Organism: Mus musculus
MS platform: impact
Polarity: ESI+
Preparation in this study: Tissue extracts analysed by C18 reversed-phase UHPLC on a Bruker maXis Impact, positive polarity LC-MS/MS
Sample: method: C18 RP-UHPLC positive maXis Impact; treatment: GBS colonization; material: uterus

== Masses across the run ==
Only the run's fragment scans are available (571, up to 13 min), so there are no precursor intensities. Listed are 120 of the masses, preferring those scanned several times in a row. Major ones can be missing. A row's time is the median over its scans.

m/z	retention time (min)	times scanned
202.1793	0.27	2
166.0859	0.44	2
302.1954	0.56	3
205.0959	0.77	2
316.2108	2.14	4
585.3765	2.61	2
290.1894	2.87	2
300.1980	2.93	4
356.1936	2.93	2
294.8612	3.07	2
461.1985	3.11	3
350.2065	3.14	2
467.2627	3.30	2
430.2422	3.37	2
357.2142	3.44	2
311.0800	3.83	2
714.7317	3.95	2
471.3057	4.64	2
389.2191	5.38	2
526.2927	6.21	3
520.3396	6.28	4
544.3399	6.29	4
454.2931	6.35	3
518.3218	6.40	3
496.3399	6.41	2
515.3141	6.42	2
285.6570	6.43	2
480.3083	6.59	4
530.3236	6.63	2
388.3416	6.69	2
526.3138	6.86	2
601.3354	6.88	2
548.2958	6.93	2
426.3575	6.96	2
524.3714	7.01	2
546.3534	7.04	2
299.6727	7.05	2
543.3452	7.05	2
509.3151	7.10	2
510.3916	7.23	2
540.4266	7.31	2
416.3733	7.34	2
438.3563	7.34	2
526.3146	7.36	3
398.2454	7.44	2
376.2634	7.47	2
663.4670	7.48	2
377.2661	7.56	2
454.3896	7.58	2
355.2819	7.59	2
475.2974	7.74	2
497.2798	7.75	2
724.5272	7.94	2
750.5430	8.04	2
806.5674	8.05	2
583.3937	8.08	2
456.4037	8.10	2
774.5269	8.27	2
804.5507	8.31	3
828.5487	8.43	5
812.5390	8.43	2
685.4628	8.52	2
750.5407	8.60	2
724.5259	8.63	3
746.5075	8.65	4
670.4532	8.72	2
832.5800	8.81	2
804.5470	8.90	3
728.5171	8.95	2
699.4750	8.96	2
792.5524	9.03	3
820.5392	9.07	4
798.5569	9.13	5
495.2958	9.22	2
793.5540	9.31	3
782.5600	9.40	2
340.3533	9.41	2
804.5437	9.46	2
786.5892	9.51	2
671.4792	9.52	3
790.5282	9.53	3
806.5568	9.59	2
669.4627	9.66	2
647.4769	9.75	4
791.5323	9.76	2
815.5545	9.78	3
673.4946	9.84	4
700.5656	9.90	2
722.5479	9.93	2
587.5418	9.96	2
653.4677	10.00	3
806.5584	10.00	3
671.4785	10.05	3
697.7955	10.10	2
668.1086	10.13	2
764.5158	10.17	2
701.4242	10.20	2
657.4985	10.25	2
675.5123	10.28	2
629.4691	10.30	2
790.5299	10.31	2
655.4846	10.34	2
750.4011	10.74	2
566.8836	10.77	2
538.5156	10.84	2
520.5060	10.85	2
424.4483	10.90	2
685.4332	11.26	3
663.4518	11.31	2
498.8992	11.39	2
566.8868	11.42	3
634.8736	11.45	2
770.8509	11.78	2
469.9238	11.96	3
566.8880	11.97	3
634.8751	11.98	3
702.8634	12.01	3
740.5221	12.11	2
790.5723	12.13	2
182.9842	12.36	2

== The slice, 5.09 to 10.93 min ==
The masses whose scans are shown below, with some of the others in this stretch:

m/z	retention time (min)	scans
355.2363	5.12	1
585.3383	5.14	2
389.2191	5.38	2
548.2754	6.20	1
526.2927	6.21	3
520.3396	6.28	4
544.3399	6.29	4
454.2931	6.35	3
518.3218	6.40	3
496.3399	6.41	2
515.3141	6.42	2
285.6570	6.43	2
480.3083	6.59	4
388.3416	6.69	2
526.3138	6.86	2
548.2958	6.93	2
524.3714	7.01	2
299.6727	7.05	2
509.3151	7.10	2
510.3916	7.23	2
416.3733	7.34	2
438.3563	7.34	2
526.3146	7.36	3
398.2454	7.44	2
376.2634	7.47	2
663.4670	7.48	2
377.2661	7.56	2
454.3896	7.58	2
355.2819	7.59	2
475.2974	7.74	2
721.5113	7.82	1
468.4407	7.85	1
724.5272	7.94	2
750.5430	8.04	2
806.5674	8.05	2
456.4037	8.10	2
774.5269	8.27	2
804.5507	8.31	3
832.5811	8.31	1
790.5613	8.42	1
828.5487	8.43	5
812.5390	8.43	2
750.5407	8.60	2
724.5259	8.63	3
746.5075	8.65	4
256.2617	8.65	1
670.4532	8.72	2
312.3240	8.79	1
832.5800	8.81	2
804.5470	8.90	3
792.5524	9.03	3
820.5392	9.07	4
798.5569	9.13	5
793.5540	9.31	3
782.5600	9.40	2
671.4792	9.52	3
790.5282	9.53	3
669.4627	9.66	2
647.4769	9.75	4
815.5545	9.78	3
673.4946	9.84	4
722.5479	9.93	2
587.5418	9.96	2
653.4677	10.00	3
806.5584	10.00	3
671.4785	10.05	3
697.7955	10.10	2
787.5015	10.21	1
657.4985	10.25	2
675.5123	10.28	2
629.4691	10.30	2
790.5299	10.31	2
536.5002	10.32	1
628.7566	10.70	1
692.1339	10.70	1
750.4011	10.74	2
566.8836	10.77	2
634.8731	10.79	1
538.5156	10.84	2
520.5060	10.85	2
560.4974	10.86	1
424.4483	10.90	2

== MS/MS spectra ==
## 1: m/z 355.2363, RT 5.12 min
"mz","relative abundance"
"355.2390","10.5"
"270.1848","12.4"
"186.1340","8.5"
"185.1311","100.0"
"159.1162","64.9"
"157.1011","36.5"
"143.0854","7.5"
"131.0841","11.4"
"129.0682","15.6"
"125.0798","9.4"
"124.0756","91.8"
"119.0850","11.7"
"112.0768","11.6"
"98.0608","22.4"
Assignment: Tentative composition C22H31N2O2+.
Annotated peaks: 355.2390 = C22H31N2O2+ precursor | 270.1848 = C18H24NO+ (loss of C4H7NO) | 185.1311 = C14H17+ | 159.1162 = C12H15+ | 157.1011 = C12H13+ | 143.0854 = C11H11+ | 124.0756 = C7H10NO+ | 119.0850 = C9H11+ | 98.0608 = C5H8NO+

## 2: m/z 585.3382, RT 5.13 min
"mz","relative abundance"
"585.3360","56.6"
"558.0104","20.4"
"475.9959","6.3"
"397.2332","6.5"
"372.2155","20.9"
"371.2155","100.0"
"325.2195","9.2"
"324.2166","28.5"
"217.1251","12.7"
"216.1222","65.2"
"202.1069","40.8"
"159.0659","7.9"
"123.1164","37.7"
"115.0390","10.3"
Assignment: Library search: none. Formula: undetermined. Fragments with one fitting formula: 123.1164 C9H15+, 115.0390 C5H7O3+.

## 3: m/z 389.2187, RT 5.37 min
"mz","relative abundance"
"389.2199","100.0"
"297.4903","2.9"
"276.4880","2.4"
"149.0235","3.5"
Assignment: Tentative composition C23H30N2NaO2+. A better scan would help confirm this.

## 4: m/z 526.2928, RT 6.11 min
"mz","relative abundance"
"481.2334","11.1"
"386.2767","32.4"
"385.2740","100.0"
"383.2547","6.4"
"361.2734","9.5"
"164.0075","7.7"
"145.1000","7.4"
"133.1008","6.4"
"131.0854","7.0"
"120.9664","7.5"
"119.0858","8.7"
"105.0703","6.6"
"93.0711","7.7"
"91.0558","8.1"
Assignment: LPE 22:6, C27H44NO7P, [M+H]+; lysophosphatidylethanolamine by its class-specific fragments.
Annotated peaks: 481.2334 = C25H38O7P+ (loss of C2H7N) | 385.2740 = C25H37O3+ | 383.2547 = C18H40O6P+ | 361.2734 = C23H37O3+ | 145.1000 = C11H13+ | 133.1008 = C10H13+ | 131.0854 = C10H11+ | 119.0858 = C9H11+ | 105.0703 = C8H9+

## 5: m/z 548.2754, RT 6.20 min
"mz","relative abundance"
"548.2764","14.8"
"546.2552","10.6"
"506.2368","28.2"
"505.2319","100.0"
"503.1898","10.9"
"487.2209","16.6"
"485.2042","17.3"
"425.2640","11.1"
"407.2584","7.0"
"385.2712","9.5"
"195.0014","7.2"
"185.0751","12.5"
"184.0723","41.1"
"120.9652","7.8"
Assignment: Comes out with scan 4, and together they fit one molecule, C27H44NO7P, as [M+H]+ there and [M+Na]+ here. The ion is then C27H44NNaO7P+.
Annotated peaks: 548.2764 = C27H44NNaO7P+ precursor | 505.2319 = C25H39NaO7P+ (loss of C2H5N) | 487.2209 = C25H37NaO6P+ (loss of C2H7NO) | 195.0014 = C3H9NaO6P+

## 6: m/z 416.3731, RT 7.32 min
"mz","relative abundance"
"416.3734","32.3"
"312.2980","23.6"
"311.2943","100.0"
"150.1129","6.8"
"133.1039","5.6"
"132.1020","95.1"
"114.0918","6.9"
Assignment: Tentatively CCCCCCCCCCCCCCCCCC(=O)OCCN(CCO)CCO or a related isomer (C24H49NO4, [M+H]+). Class: Fatty Acyls.
Annotated peaks: 416.3734 = C24H50NO4+ precursor | 311.2943 = C20H39O2+ | 150.1129 = C6H16NO3+ | 132.1020 = C6H14NO2+ | 114.0918 = C6H12NO+

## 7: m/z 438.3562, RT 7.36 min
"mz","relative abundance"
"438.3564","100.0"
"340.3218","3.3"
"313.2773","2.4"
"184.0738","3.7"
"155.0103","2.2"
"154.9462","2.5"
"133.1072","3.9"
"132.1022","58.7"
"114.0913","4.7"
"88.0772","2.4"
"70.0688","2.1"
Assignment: Comes out with scan 6, and the two masses fit one molecule, C24H49NO4, as [M+H]+ there and [M+Na]+ here. That would make the ion C24H49NNaO4+.
Annotated peaks: 438.3564 = C24H49NNaO4+ precursor | 340.3218 = C21H42NO2+ (loss of C3H7NaO2) | 132.1022 = C6H14NO2+ | 114.0913 = C6H12NO+
Candidates for C24H49NO4 [M+Na]+, with the chance of each: CCCCCCCCCCCCCCCCCC(=O)OCCN(CCO)CCO 0.46 | not listed 0.54

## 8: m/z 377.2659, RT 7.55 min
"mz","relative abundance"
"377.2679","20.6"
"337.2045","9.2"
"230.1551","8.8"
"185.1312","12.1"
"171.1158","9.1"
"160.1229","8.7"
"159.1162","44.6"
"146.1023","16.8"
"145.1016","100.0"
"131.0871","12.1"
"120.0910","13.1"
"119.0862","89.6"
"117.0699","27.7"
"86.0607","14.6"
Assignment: Tentatively the lipid MG 18:2 (C21H38O4, [M+Na]+). This ion alone may not settle the call.
Annotated peaks: 377.2679 = C21H38NaO4+ precursor | 185.1312 = C14H17+ | 171.1158 = C13H15+ | 159.1162 = C12H15+ | 145.1016 = C11H13+ | 119.0862 = C9H11+ | 117.0699 = C9H9+

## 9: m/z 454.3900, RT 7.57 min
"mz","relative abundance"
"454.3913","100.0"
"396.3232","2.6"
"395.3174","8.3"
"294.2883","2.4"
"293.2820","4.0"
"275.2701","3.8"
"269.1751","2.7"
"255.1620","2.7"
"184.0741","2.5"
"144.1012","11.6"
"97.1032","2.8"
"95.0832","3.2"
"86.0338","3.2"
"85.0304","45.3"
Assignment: Composition C27H52NO4+; not identified further. A better scan would help confirm this.

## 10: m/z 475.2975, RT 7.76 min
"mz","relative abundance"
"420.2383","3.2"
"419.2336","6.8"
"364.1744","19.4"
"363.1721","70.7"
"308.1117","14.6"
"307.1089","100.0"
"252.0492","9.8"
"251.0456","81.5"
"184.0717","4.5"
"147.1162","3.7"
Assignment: Ion C28H44O4P+, likely [M+H]+ of C28H43O4P; structure open. Class: Organic phosphoric acids and derivatives.
Annotated peaks: 419.2336 = C24H36O4P+ (loss of C4H8) | 363.1721 = C20H28O4P+ | 307.1089 = C16H20O4P+ | 251.0456 = C12H12O4P+

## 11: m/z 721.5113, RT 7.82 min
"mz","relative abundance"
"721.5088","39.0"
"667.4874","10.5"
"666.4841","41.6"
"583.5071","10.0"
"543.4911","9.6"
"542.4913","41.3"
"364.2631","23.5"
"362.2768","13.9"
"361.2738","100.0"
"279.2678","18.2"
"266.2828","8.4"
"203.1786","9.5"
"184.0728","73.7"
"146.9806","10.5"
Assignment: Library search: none. Formula: undetermined.

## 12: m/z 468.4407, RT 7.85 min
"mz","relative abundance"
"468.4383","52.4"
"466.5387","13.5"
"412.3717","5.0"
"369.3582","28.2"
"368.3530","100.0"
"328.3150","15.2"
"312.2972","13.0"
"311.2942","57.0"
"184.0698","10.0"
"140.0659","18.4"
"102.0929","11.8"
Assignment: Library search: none. Ranked ion formulas (unconfirmed): C29H58NO3+, score 0.65. The first would be C29H57NO3 as [M+H]+. Under C29H58NO3+: assigned ions: 368.3530 C23H46NO2+, 311.2942 C20H39O2+.

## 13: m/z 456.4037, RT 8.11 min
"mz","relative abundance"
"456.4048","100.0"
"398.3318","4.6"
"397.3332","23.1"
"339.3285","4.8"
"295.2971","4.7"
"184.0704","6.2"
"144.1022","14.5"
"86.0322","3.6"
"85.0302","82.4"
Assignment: Composition C27H54NO4+; not identified further. A better scan would help confirm this.

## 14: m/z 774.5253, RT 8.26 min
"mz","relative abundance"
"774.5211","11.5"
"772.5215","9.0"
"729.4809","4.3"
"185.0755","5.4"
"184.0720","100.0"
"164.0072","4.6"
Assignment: Tentatively the lipid PS 35:2 (C41H76NO10P, [M+H]+).

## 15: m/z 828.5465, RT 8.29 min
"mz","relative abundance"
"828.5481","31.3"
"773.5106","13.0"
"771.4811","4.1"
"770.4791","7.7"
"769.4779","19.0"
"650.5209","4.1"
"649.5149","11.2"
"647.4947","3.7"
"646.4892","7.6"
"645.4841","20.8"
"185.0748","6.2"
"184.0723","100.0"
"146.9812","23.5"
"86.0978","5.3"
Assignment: Tentative composition C46H80NNaO8P+. Class: Glycerophospholipids.
Annotated peaks: 828.5481 = C46H80NNaO8P+ precursor | 769.4779 = C43H71NaO8P+ (loss of C3H9N) | 146.9812 = C2H5NaO4P+

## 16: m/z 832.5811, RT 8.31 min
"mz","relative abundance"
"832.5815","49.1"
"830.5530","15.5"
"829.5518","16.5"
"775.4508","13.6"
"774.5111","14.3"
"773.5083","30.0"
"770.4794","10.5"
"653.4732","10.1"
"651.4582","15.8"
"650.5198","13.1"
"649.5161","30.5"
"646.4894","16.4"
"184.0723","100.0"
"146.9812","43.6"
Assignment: Tentative composition C46H84NNaO8P+. A better scan would help confirm this.
Annotated peaks: 832.5815 = C46H84NNaO8P+ precursor | 773.5083 = C43H75NaO8P+ (loss of C3H9N) | 146.9812 = C2H5NaO4P+

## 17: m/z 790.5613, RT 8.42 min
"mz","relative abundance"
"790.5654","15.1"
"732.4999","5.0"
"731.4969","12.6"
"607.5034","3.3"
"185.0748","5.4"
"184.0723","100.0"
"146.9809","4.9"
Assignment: Ion C42H81NO10P+, likely [M+H]+ of C42H80NO10P; structure open. Class: Glycerophospholipids. A better scan would help confirm this.

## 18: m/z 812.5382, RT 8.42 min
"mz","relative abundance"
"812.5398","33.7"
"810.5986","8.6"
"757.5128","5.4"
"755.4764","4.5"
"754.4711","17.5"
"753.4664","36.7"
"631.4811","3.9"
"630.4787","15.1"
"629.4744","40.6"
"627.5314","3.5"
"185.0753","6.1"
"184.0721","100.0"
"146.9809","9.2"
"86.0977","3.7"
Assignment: Appears at about the same time as scan 17, and the two masses fit one molecule, C42H80NO10P, as [M+H]+ there and [M+Na]+ here. That would make the ion C42H80NNaO10P+.
Annotated peaks: 812.5398 = C42H80NNaO10P+ precursor | 753.4664 = C39H71NaO10P+ (loss of C3H9N) | 146.9809 = C2H5NaO4P+

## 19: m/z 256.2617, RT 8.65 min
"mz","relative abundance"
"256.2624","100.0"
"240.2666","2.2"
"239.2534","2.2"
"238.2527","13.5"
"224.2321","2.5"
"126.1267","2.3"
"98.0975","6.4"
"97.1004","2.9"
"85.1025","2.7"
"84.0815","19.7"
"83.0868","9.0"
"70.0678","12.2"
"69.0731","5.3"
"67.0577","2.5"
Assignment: Composition C16H34NO+; not identified further. A better scan would help confirm this.

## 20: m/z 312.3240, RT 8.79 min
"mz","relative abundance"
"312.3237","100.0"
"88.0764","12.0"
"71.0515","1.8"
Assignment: Ion C20H42NO+, likely [M+H]+ of C20H41NO; structure open.
Annotated peaks: 312.3237 = C20H42NO+ precursor | 88.0764 = C4H10NO+
Candidates for C20H41NO [M+H]+, with the chance of each: N-hexadecylbutanamide, CCCCCCCCCCCCCCCCNC(=O)CCC 0.46 | not listed 0.54

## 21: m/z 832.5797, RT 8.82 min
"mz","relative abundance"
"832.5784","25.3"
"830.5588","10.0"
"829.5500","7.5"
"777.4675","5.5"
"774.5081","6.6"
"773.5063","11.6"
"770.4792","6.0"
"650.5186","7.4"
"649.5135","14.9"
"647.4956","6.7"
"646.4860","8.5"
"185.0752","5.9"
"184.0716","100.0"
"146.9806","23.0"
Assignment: Tentative composition C46H84NNaO8P+. Class: Glycerophospholipids.
Annotated peaks: 832.5784 = C46H84NNaO8P+ precursor | 774.5081 = C42H74NNaO8P+ (loss of C4H10) | 773.5063 = C43H75NaO8P+ (loss of C3H9N) | 146.9806 = C2H5NaO4P+

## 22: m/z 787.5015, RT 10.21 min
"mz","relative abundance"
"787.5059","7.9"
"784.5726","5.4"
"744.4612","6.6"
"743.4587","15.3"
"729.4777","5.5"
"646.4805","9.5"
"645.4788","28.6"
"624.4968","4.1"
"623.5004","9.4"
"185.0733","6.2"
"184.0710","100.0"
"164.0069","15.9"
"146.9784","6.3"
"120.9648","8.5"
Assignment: Tentative composition C43H74NNaO8P+. The selected precursor is its M+1 isotope peak.

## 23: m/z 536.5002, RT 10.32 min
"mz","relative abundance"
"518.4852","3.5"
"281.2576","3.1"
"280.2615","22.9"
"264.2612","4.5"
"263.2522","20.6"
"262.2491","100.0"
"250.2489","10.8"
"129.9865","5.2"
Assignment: Tentative composition C34H66NO3+. This ion alone may not settle the call. Much of the strong signal is not assigned to this ion.

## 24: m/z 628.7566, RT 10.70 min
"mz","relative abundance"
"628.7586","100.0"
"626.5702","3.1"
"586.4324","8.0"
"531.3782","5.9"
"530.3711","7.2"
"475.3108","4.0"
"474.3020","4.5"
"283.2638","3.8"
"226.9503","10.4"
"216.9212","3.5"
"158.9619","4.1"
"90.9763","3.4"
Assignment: Reads as inorganic or metal-containing ion. A better scan would help confirm this.

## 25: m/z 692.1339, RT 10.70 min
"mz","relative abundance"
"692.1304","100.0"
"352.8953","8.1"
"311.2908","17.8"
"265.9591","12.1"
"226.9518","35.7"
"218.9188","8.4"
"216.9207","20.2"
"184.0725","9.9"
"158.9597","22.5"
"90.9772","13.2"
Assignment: Reads as inorganic or metal-containing ion.

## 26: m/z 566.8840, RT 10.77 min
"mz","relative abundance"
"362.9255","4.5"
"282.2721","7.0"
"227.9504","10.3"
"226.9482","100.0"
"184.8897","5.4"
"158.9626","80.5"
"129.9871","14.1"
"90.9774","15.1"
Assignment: Reads as salt cluster ion.

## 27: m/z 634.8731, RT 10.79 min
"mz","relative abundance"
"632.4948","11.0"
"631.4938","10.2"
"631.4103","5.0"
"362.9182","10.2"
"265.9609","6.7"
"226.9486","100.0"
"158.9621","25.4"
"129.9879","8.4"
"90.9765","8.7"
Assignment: Reads as salt cluster ion.

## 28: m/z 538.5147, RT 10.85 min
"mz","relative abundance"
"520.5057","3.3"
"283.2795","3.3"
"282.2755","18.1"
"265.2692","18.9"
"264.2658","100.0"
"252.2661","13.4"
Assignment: Tentative composition C34H68NO3+. A better scan would help confirm this. Much of the strong signal is not assigned to this ion.

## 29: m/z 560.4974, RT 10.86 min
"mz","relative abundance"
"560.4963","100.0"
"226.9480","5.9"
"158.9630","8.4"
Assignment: Reads as inorganic or metal-containing ion. A better scan would help confirm this.

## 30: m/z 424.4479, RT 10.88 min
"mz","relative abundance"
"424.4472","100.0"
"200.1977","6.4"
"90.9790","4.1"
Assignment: Tentative composition C28H58NO+. A better scan would help confirm this.

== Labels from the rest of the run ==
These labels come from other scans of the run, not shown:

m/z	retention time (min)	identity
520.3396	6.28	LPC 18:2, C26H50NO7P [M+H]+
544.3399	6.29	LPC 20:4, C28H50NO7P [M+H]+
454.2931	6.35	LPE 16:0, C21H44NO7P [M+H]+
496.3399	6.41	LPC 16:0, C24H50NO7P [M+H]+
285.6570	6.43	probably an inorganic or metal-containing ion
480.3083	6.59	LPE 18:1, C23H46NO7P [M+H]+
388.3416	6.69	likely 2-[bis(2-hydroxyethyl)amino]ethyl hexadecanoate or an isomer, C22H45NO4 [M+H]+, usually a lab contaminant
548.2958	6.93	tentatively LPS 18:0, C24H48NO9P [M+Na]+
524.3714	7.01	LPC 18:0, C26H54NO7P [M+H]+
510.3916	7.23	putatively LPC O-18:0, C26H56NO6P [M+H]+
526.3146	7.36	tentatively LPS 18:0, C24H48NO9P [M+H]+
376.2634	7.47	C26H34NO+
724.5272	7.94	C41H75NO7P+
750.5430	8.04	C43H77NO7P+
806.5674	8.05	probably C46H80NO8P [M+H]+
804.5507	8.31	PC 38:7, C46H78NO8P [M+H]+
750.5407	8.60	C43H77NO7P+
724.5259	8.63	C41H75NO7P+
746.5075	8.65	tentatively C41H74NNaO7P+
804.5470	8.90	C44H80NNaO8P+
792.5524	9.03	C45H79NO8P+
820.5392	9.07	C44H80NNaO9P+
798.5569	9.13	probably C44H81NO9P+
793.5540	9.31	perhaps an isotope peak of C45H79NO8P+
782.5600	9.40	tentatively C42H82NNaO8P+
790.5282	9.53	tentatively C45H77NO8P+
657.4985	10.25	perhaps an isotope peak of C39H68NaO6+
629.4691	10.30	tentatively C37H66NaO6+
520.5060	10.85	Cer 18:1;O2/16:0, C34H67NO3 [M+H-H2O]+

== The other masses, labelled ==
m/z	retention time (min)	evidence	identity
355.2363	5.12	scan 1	tentatively C22H31N2O2+
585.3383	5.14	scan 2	unknown
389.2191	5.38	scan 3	tentatively C23H30N2NaO2+
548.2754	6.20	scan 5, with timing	probably [M+Na]+ of the molecule that gives 526.2927 (LPE 22:6)
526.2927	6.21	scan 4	LPE 22:6, C27H44NO7P [M+H]+
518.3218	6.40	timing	probably [M+Na]+ of the molecule that gives 496.3399 (LPC 16:0)
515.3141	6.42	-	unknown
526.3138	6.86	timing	probably [M+H]+ of the molecule that gives 548.2958 (tentatively LPS 18:0)
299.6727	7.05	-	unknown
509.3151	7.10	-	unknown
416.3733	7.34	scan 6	tentatively CCCCCCCCCCCCCCCCCC(=O)OCCN(CCO)CCO or an isomer, C24H49NO4 [M+H]+, usually a lab contaminant
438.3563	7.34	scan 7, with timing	probably [M+Na]+ of the molecule that gives 416.3733 (tentatively CCCCCCCCCCCCCCCCCC(=O)OCCN(CCO)CCO or an isomer), usually a lab contaminant
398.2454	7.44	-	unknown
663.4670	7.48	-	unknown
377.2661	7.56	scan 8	tentatively MG 18:2, C21H38O4 [M+Na]+
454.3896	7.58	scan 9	probably C27H52NO4+
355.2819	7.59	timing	probably [M+H]+ of the molecule that gives 377.2661 (tentatively MG 18:2)
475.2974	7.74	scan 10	probably C28H43O4P [M+H]+
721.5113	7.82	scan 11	unknown
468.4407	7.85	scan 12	unknown
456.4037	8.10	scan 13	probably C27H54NO4+
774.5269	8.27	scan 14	tentatively PS 35:2, C41H76NO10P [M+H]+
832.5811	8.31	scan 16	tentatively C46H84NNaO8P+
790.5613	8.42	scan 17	probably C42H80NO10P [M+H]+
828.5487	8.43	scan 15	tentatively C46H80NNaO8P+
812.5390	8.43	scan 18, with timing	probably [M+Na]+ of the molecule that gives 790.5613 (C42H80NO10P)
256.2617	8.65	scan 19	probably C16H34NO+
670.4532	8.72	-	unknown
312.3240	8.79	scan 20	probably C20H41NO [M+H]+
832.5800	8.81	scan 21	tentatively C46H84NNaO8P+
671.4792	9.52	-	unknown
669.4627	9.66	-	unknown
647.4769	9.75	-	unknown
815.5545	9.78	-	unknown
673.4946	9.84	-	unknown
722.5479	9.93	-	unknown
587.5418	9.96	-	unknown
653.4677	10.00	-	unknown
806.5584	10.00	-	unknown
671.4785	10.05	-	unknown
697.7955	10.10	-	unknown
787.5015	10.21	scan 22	perhaps an isotope peak of C43H74NNaO8P+
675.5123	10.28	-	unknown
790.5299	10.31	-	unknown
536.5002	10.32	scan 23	tentatively C34H66NO3+ (the spectrum may be mixed)
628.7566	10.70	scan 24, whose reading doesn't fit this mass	unknown
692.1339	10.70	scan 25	probably an inorganic or metal-containing ion
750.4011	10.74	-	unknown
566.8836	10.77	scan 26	probably a salt cluster ion
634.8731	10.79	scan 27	probably a salt cluster ion
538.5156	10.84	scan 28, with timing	probably [M+H]+ of the molecule that gives 520.5060 (Cer 18:1;O2/16:0)
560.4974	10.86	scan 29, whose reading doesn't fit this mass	unknown
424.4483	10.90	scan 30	tentatively C28H58NO+

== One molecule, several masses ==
- At 6.21 min, 2 masses probably come from one molecule, LPE 22:6 (C27H44NO7P): 526.2927 [M+H]+ and 548.2754 [M+Na]+.
- At 6.41 min, 2 masses probably come from one molecule, LPC 16:0 (C24H50NO7P): 496.3399 [M+H]+ and 518.3218 [M+Na]+.
- At 6.93 min, 2 masses probably come from one molecule, tentatively LPS 18:0 (C24H48NO9P): 548.2958 [M+Na]+ and 526.3138 [M+H]+.
- At 7.34 min, 2 masses probably come from one molecule, tentatively CCCCCCCCCCCCCCCCCC(=O)OCCN(CCO)CCO or an isomer (C24H49NO4), usually a lab contaminant: 416.3733 [M+H]+ and 438.3563 [M+Na]+.
- At 7.56 min, 2 masses probably come from one molecule, tentatively MG 18:2 (C21H38O4): 377.2661 [M+Na]+ and 355.2819 [M+H]+.
- At 8.42 min, 2 masses probably come from one molecule, C42H80NO10P: 790.5613 [M+H]+ and 812.5390 [M+Na]+.
- At 10.85 min, 2 masses probably come from one molecule, Cer 18:1;O2/16:0 (C34H67NO3): 520.5060 [M+H-H2O]+ and 538.5156 [M+H]+.